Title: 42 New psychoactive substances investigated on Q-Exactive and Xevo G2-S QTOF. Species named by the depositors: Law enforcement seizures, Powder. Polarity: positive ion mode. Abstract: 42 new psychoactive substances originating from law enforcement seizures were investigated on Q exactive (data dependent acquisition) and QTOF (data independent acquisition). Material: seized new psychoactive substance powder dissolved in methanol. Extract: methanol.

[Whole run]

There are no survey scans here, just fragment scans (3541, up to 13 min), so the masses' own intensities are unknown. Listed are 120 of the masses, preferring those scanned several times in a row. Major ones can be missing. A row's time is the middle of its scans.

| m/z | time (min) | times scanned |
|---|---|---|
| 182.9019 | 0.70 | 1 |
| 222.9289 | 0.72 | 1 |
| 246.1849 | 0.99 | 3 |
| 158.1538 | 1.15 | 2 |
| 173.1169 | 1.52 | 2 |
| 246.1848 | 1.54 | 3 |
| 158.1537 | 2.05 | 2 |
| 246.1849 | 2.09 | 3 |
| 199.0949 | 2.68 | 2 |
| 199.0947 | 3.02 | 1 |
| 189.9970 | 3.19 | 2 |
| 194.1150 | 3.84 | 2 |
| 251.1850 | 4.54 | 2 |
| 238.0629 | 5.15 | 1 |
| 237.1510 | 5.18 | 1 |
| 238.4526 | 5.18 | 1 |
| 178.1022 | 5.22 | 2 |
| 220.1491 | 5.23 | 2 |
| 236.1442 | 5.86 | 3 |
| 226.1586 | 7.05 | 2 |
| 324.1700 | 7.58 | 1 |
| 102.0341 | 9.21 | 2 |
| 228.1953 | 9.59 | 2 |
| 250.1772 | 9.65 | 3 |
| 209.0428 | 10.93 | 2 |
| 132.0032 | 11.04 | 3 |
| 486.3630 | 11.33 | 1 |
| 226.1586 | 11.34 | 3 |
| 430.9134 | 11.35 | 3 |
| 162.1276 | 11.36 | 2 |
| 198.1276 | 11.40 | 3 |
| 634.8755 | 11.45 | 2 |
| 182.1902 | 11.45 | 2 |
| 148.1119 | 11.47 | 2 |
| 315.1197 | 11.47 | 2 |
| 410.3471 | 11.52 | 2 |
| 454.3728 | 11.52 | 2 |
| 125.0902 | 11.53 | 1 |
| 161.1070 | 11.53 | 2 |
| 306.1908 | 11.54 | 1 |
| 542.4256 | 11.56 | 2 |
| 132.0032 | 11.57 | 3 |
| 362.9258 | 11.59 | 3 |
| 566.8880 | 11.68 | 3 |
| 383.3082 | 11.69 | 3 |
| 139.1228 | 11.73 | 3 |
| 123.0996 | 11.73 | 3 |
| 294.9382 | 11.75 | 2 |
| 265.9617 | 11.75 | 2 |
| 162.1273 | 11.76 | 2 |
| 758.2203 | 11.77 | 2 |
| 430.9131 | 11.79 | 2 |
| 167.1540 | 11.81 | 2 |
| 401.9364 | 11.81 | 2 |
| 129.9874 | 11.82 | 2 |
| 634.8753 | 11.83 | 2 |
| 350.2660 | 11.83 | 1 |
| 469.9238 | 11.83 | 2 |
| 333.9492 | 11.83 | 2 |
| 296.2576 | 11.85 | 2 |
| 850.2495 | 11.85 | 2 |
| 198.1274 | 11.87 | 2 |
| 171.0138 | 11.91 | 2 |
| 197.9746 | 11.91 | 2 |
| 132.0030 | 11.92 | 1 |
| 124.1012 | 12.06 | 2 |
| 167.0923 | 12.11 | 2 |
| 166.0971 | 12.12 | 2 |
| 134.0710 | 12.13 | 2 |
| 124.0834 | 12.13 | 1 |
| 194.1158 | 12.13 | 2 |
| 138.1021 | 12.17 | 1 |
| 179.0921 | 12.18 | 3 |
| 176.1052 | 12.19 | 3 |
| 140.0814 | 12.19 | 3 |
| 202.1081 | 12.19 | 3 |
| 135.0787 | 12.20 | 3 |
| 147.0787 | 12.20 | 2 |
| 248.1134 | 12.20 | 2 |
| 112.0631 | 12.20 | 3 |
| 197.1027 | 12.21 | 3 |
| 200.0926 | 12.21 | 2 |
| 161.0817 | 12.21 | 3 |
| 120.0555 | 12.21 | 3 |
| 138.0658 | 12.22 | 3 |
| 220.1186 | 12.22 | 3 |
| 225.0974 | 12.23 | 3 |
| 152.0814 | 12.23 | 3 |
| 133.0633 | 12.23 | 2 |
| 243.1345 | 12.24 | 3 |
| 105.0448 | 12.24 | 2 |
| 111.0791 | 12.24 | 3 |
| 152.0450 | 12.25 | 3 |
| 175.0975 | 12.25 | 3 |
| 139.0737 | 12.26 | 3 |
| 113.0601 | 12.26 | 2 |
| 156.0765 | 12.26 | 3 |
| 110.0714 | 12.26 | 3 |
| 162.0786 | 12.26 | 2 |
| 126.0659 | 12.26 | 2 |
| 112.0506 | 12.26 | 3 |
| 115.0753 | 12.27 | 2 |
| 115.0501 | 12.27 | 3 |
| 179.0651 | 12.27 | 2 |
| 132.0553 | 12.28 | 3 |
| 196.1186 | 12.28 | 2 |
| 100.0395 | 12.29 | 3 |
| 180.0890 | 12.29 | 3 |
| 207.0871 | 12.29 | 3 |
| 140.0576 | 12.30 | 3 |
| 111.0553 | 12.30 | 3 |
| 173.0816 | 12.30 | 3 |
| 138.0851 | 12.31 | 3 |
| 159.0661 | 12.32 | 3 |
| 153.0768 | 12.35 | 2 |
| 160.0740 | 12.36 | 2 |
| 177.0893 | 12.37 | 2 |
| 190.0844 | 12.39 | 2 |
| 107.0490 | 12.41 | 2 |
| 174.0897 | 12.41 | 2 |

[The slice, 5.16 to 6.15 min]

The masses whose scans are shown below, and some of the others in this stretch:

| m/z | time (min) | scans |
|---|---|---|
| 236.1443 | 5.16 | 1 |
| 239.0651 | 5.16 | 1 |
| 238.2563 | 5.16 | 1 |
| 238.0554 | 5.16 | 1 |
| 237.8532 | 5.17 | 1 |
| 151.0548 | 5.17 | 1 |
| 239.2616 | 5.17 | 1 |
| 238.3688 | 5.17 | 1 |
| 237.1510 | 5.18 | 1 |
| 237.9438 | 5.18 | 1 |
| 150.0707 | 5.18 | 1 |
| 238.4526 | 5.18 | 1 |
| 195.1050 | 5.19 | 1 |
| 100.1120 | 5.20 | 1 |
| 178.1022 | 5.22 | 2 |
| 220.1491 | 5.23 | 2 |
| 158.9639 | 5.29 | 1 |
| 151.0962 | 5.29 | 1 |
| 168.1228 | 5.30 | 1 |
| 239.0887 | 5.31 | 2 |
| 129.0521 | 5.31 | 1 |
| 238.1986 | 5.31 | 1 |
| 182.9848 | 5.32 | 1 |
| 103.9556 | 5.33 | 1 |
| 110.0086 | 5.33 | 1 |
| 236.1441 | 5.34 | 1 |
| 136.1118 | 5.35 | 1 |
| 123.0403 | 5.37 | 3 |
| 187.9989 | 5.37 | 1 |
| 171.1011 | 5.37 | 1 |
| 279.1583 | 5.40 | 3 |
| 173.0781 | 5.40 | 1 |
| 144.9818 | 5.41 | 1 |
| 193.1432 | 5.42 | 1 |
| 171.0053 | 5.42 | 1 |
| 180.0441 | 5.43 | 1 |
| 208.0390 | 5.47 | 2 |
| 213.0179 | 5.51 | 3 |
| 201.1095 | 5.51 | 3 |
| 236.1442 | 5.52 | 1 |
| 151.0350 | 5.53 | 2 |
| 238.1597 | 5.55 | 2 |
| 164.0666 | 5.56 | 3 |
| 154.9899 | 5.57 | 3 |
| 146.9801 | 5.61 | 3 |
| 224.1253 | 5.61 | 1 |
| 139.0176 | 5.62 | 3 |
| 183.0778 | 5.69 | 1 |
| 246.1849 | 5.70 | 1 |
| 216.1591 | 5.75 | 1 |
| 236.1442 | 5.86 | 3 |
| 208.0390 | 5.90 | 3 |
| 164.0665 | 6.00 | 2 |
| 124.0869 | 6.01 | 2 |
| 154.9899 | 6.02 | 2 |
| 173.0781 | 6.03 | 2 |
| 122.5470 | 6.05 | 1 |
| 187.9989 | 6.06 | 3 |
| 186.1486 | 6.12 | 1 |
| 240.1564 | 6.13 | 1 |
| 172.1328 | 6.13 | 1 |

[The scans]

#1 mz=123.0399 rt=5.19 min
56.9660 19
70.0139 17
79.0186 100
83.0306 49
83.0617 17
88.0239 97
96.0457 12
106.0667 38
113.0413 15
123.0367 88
Formula: undetermined. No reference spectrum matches.

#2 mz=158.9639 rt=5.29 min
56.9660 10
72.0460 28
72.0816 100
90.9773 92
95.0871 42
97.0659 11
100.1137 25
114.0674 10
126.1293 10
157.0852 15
Formula: undetermined. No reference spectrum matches.

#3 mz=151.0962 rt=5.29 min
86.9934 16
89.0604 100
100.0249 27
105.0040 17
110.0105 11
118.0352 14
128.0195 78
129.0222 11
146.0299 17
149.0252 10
Likely Triethylene glycol, OCCOCCOCCO (C6H14O4, [M+H]+). Some main peaks are unassigned, so the spectrum may be mixed.

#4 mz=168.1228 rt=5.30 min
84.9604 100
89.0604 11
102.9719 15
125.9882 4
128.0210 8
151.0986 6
Composition C6H18NO4+; not identified further. Some main peaks are unassigned, so the spectrum may be mixed.

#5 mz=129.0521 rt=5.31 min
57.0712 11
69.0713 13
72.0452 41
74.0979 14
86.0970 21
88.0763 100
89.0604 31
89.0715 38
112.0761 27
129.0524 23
Fragments with one fitting formula: 89.0604 C4H9O2+, 57.0712 C4H9+. Often a marker: 89.0604 (polyethylene glycol unit); isomers are possible. Formula: undetermined. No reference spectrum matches.

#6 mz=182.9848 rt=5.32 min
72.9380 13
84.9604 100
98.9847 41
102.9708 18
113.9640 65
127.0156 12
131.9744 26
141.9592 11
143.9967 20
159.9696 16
Likely inorganic or metal-containing ion. This scan alone may not settle the call. Confidence 0.78.

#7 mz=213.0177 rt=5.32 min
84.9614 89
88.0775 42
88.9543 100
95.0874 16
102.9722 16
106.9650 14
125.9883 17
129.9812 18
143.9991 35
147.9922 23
Formula: undetermined. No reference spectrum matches.

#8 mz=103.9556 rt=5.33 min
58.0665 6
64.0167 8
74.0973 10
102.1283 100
Formula: undetermined. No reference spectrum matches.

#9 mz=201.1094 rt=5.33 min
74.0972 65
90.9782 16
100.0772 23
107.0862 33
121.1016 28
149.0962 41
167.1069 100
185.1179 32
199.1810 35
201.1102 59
Best ion formula, uncertain: C8H18NaO4+. Another ion of the same compound would help confirm this. Some main peaks are unassigned, so the spectrum may be mixed.

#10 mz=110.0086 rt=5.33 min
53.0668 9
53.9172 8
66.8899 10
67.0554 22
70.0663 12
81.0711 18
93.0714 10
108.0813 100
Formula: undetermined. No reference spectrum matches.

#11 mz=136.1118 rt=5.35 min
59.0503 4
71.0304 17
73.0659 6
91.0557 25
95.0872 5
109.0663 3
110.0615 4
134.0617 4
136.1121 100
Composition C9H14N+; not identified further.

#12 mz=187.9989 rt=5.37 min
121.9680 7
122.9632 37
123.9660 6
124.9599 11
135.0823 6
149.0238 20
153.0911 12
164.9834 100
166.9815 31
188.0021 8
Likely inorganic or metal-containing ion. Confidence 0.80.

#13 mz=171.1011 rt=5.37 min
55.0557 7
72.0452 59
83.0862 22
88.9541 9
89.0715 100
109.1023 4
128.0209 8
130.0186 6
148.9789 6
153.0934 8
Best ion formula, uncertain: C9H15O3+. Another ion of the same compound would help confirm this.

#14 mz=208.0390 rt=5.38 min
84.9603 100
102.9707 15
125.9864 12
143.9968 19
Likely calcium adduct ion: CaC7H10N3O2+. Confidence 0.80.

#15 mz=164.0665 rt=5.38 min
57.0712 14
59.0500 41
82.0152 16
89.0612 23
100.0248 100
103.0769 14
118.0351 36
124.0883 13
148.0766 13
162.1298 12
Likely magnesium adduct ion: MgC6H10N3O+. This scan alone may not settle the call. Confidence 0.88.

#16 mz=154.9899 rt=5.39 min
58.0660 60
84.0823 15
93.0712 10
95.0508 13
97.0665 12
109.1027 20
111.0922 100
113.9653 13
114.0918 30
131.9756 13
Formula: undetermined. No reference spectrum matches.

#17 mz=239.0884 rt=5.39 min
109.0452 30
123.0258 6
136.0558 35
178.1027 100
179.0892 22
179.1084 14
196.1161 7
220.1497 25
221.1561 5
Composition C10H16NaO5+; not identified further. Another ion of the same compound would help confirm this. Some main peaks are unassigned, so the spectrum may be mixed.

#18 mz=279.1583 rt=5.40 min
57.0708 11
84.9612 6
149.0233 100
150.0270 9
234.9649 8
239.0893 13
Fragments with one fitting formula: 57.0708 C4H9+. Formula candidates: C16H23O4+, score 0.45. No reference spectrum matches.

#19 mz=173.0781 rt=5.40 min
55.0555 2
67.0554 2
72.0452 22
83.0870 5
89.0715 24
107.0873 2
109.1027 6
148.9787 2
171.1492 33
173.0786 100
Formula: undetermined. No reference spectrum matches.

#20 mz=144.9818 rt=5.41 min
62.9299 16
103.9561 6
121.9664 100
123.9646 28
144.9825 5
Likely inorganic or metal-containing ion. Confidence 0.80.

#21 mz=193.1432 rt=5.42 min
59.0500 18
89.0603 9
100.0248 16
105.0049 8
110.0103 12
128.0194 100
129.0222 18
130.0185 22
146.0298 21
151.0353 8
Best ion formula, uncertain: C12H18NO+. The selected precursor is its M+1 isotope peak.

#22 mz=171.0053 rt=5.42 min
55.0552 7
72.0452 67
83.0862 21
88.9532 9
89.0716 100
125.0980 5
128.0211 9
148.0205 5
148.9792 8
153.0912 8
Formula: undetermined. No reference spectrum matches.

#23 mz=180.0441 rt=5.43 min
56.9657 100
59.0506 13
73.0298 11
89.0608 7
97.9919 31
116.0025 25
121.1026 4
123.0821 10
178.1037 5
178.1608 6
Likely calcium adduct ion: CaC6H10N3O+. Confidence 0.62.

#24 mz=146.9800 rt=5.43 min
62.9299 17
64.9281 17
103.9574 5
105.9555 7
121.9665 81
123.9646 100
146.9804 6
Likely inorganic or metal-containing ion. Confidence 0.80.

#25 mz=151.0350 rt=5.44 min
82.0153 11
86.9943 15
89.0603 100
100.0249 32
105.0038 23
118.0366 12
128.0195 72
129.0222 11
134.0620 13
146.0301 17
Likely magnesium adduct ion: MgC5H7N2O2+. Confidence 0.79.

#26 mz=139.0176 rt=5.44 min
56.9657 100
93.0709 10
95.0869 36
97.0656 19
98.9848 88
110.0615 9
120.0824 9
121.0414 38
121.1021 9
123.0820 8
Likely calcium adduct ion: CaC4H7N2O+. This scan alone may not settle the call. Confidence 0.90.

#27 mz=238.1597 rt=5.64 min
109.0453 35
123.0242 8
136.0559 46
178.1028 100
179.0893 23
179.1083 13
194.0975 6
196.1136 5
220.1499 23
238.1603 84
Best ion formula, uncertain: C14H21FNO+. Confidence 0.61.
Candidates for C14H20FNO [M+H]+, with the chance of each: 1-(4-fluorophenyl)-2-(propan-2-ylamino)pentan-1-one, CCCC(NC(C)C)C(=O)c1ccc(F)cc1 (27%) | other (73%)
Peaks: m/z 109.0453 C7H6F+ | m/z 136.0559 C8H7FN+ | m/z 178.1028 C11H13FN+ (loss of C3H8O) | m/z 194.0975 C11H13FNO+ (loss of C3H8) | m/z 196.1136 C11H15FNO+ (loss of C3H6) | m/z 220.1499 C14H19FN+ (loss of H2O) | m/z 238.1603 precursor

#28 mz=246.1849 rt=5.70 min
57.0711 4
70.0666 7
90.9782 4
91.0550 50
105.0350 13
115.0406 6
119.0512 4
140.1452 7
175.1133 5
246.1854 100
Composition C16H24NO+; not identified further. Confidence 1.00. Likely class: Organooxygen compounds.
Peaks: m/z 57.0711 C4H9+ | m/z 70.0666 C4H8N+ | m/z 91.0550 C7H7+ | m/z 105.0350 C7H5O+ | m/z 140.1452 C9H18N+ | m/z 175.1133 C12H15O+ (loss of C4H9N) | m/z 246.1854 precursor

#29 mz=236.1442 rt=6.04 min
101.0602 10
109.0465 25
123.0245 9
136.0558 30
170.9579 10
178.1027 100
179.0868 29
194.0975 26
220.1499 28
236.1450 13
Losses from the precursor: C3H6 to 194.0975. Formula: undetermined. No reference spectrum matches.

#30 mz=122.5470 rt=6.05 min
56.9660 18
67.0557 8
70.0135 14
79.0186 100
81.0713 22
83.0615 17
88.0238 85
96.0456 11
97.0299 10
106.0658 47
Formula: undetermined. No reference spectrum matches.

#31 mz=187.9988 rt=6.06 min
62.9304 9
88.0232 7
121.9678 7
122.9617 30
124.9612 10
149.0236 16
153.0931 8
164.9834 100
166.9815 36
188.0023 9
Likely inorganic or metal-containing ion. Confidence 0.80.

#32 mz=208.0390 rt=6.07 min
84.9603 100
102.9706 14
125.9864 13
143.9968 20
Likely calcium adduct ion: CaC7H10N3O2+. Confidence 0.80.

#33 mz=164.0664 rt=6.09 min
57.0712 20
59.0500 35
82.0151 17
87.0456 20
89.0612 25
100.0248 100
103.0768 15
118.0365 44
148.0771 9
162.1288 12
Likely magnesium adduct ion: MgC6H10N3O+. This scan alone may not settle the call. Confidence 0.88.

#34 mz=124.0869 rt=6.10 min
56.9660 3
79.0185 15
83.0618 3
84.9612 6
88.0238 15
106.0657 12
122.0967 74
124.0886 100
Best ion formula, uncertain: C6H10N3+.

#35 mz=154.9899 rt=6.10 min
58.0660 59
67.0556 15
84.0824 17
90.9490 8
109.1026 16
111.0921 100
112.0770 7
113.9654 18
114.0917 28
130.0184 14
Formula: undetermined. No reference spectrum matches.

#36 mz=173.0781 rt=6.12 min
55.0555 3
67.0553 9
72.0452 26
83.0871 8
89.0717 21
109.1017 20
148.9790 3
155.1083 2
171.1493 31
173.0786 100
Composition C6H14NaO4+; not identified further. Another ion of the same compound would help confirm this.

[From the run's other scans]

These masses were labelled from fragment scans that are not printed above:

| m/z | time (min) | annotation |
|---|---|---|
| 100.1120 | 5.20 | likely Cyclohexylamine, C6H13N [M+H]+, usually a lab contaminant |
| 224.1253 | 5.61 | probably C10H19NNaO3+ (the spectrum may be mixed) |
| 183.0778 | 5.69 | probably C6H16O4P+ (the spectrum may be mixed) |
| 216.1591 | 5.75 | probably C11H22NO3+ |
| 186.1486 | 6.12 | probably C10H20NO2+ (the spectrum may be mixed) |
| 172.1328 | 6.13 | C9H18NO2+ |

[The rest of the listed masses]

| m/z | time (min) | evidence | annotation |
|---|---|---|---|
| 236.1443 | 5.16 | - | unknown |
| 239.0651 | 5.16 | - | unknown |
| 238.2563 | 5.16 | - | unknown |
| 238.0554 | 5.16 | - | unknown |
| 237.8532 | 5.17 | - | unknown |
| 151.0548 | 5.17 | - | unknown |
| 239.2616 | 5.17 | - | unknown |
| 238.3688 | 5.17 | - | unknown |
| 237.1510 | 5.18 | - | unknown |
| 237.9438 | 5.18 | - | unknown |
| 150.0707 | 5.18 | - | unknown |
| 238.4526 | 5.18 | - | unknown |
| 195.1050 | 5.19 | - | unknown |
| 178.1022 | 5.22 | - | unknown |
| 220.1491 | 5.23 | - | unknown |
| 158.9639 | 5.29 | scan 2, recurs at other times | unknown (perhaps background, or a peak's tail) |
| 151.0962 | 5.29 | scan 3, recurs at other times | likely Triethylene glycol, C6H14O4 [M+H]+ (the spectrum may be mixed), usually a lab contaminant (perhaps background, or a peak's tail) |
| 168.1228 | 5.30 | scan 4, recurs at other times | probably C6H18NO4+ (the spectrum may be mixed) (perhaps background, or a peak's tail) |
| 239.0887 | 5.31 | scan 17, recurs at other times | probably C10H16NaO5+ (the spectrum may be mixed) (perhaps background, or a peak's tail) |
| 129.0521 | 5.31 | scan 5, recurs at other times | unknown (perhaps background, or a peak's tail) |
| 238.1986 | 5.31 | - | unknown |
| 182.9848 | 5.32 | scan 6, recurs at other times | probably an inorganic or metal-containing ion (perhaps background, or a peak's tail) |
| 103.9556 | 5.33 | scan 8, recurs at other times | unknown (perhaps background, or a peak's tail) |
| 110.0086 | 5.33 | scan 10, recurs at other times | unknown (perhaps background, or a peak's tail) |
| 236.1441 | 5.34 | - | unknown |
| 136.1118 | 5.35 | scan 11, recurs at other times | probably C9H14N+ (perhaps background, or a peak's tail) |
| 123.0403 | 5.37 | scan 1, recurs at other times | unknown (perhaps background, or a peak's tail) |
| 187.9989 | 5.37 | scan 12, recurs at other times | probably an inorganic or metal-containing ion (perhaps background, or a peak's tail) |
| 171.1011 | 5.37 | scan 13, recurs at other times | tentatively C9H15O3+ (perhaps background, or a peak's tail) |
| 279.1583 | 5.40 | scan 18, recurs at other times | unknown (perhaps background, or a peak's tail) |
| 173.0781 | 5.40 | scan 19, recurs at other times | unknown (perhaps background, or a peak's tail) |
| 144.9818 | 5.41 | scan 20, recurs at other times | probably an inorganic or metal-containing ion (perhaps background, or a peak's tail) |
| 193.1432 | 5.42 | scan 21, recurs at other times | perhaps an isotope peak of C12H18NO+ (perhaps background, or a peak's tail) |
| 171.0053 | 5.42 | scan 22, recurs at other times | unknown (perhaps background, or a peak's tail) |
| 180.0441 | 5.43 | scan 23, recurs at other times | probably a calcium adduct ion (perhaps background, or a peak's tail) |
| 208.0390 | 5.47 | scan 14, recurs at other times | probably a calcium adduct ion (perhaps background, or a peak's tail) |
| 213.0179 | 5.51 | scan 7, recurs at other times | unknown (perhaps background, or a peak's tail) |
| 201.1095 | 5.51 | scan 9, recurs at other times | tentatively C8H18NaO4+ (the spectrum may be mixed) (perhaps background, or a peak's tail) |
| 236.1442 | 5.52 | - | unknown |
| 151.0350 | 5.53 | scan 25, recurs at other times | probably a magnesium adduct ion (perhaps background, or a peak's tail) |
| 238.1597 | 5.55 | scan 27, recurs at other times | tentatively C14H21FNO+ (perhaps background, or a peak's tail) |
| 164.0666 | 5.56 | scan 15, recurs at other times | probably a magnesium adduct ion (perhaps background, or a peak's tail) |
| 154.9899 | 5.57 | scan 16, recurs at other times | unknown (perhaps background, or a peak's tail) |
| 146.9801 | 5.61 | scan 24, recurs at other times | probably an inorganic or metal-containing ion (perhaps background, or a peak's tail) |
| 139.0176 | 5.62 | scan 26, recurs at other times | probably a calcium adduct ion (perhaps background, or a peak's tail) |
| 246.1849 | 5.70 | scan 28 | C16H24NO+ |
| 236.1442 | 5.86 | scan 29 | unknown |
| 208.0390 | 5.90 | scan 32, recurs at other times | probably a calcium adduct ion (perhaps background, or a peak's tail) |
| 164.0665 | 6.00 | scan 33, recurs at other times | probably a magnesium adduct ion (perhaps background, or a peak's tail) |
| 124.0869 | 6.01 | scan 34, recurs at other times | tentatively C6H10N3+ (perhaps background, or a peak's tail) |
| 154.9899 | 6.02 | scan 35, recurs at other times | unknown (perhaps background, or a peak's tail) |
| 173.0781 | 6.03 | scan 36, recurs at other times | probably C6H14NaO4+ (perhaps background, or a peak's tail) |
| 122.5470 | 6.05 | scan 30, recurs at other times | unknown (perhaps background, or a peak's tail) |
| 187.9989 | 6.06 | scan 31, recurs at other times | probably an inorganic or metal-containing ion (perhaps background, or a peak's tail) |
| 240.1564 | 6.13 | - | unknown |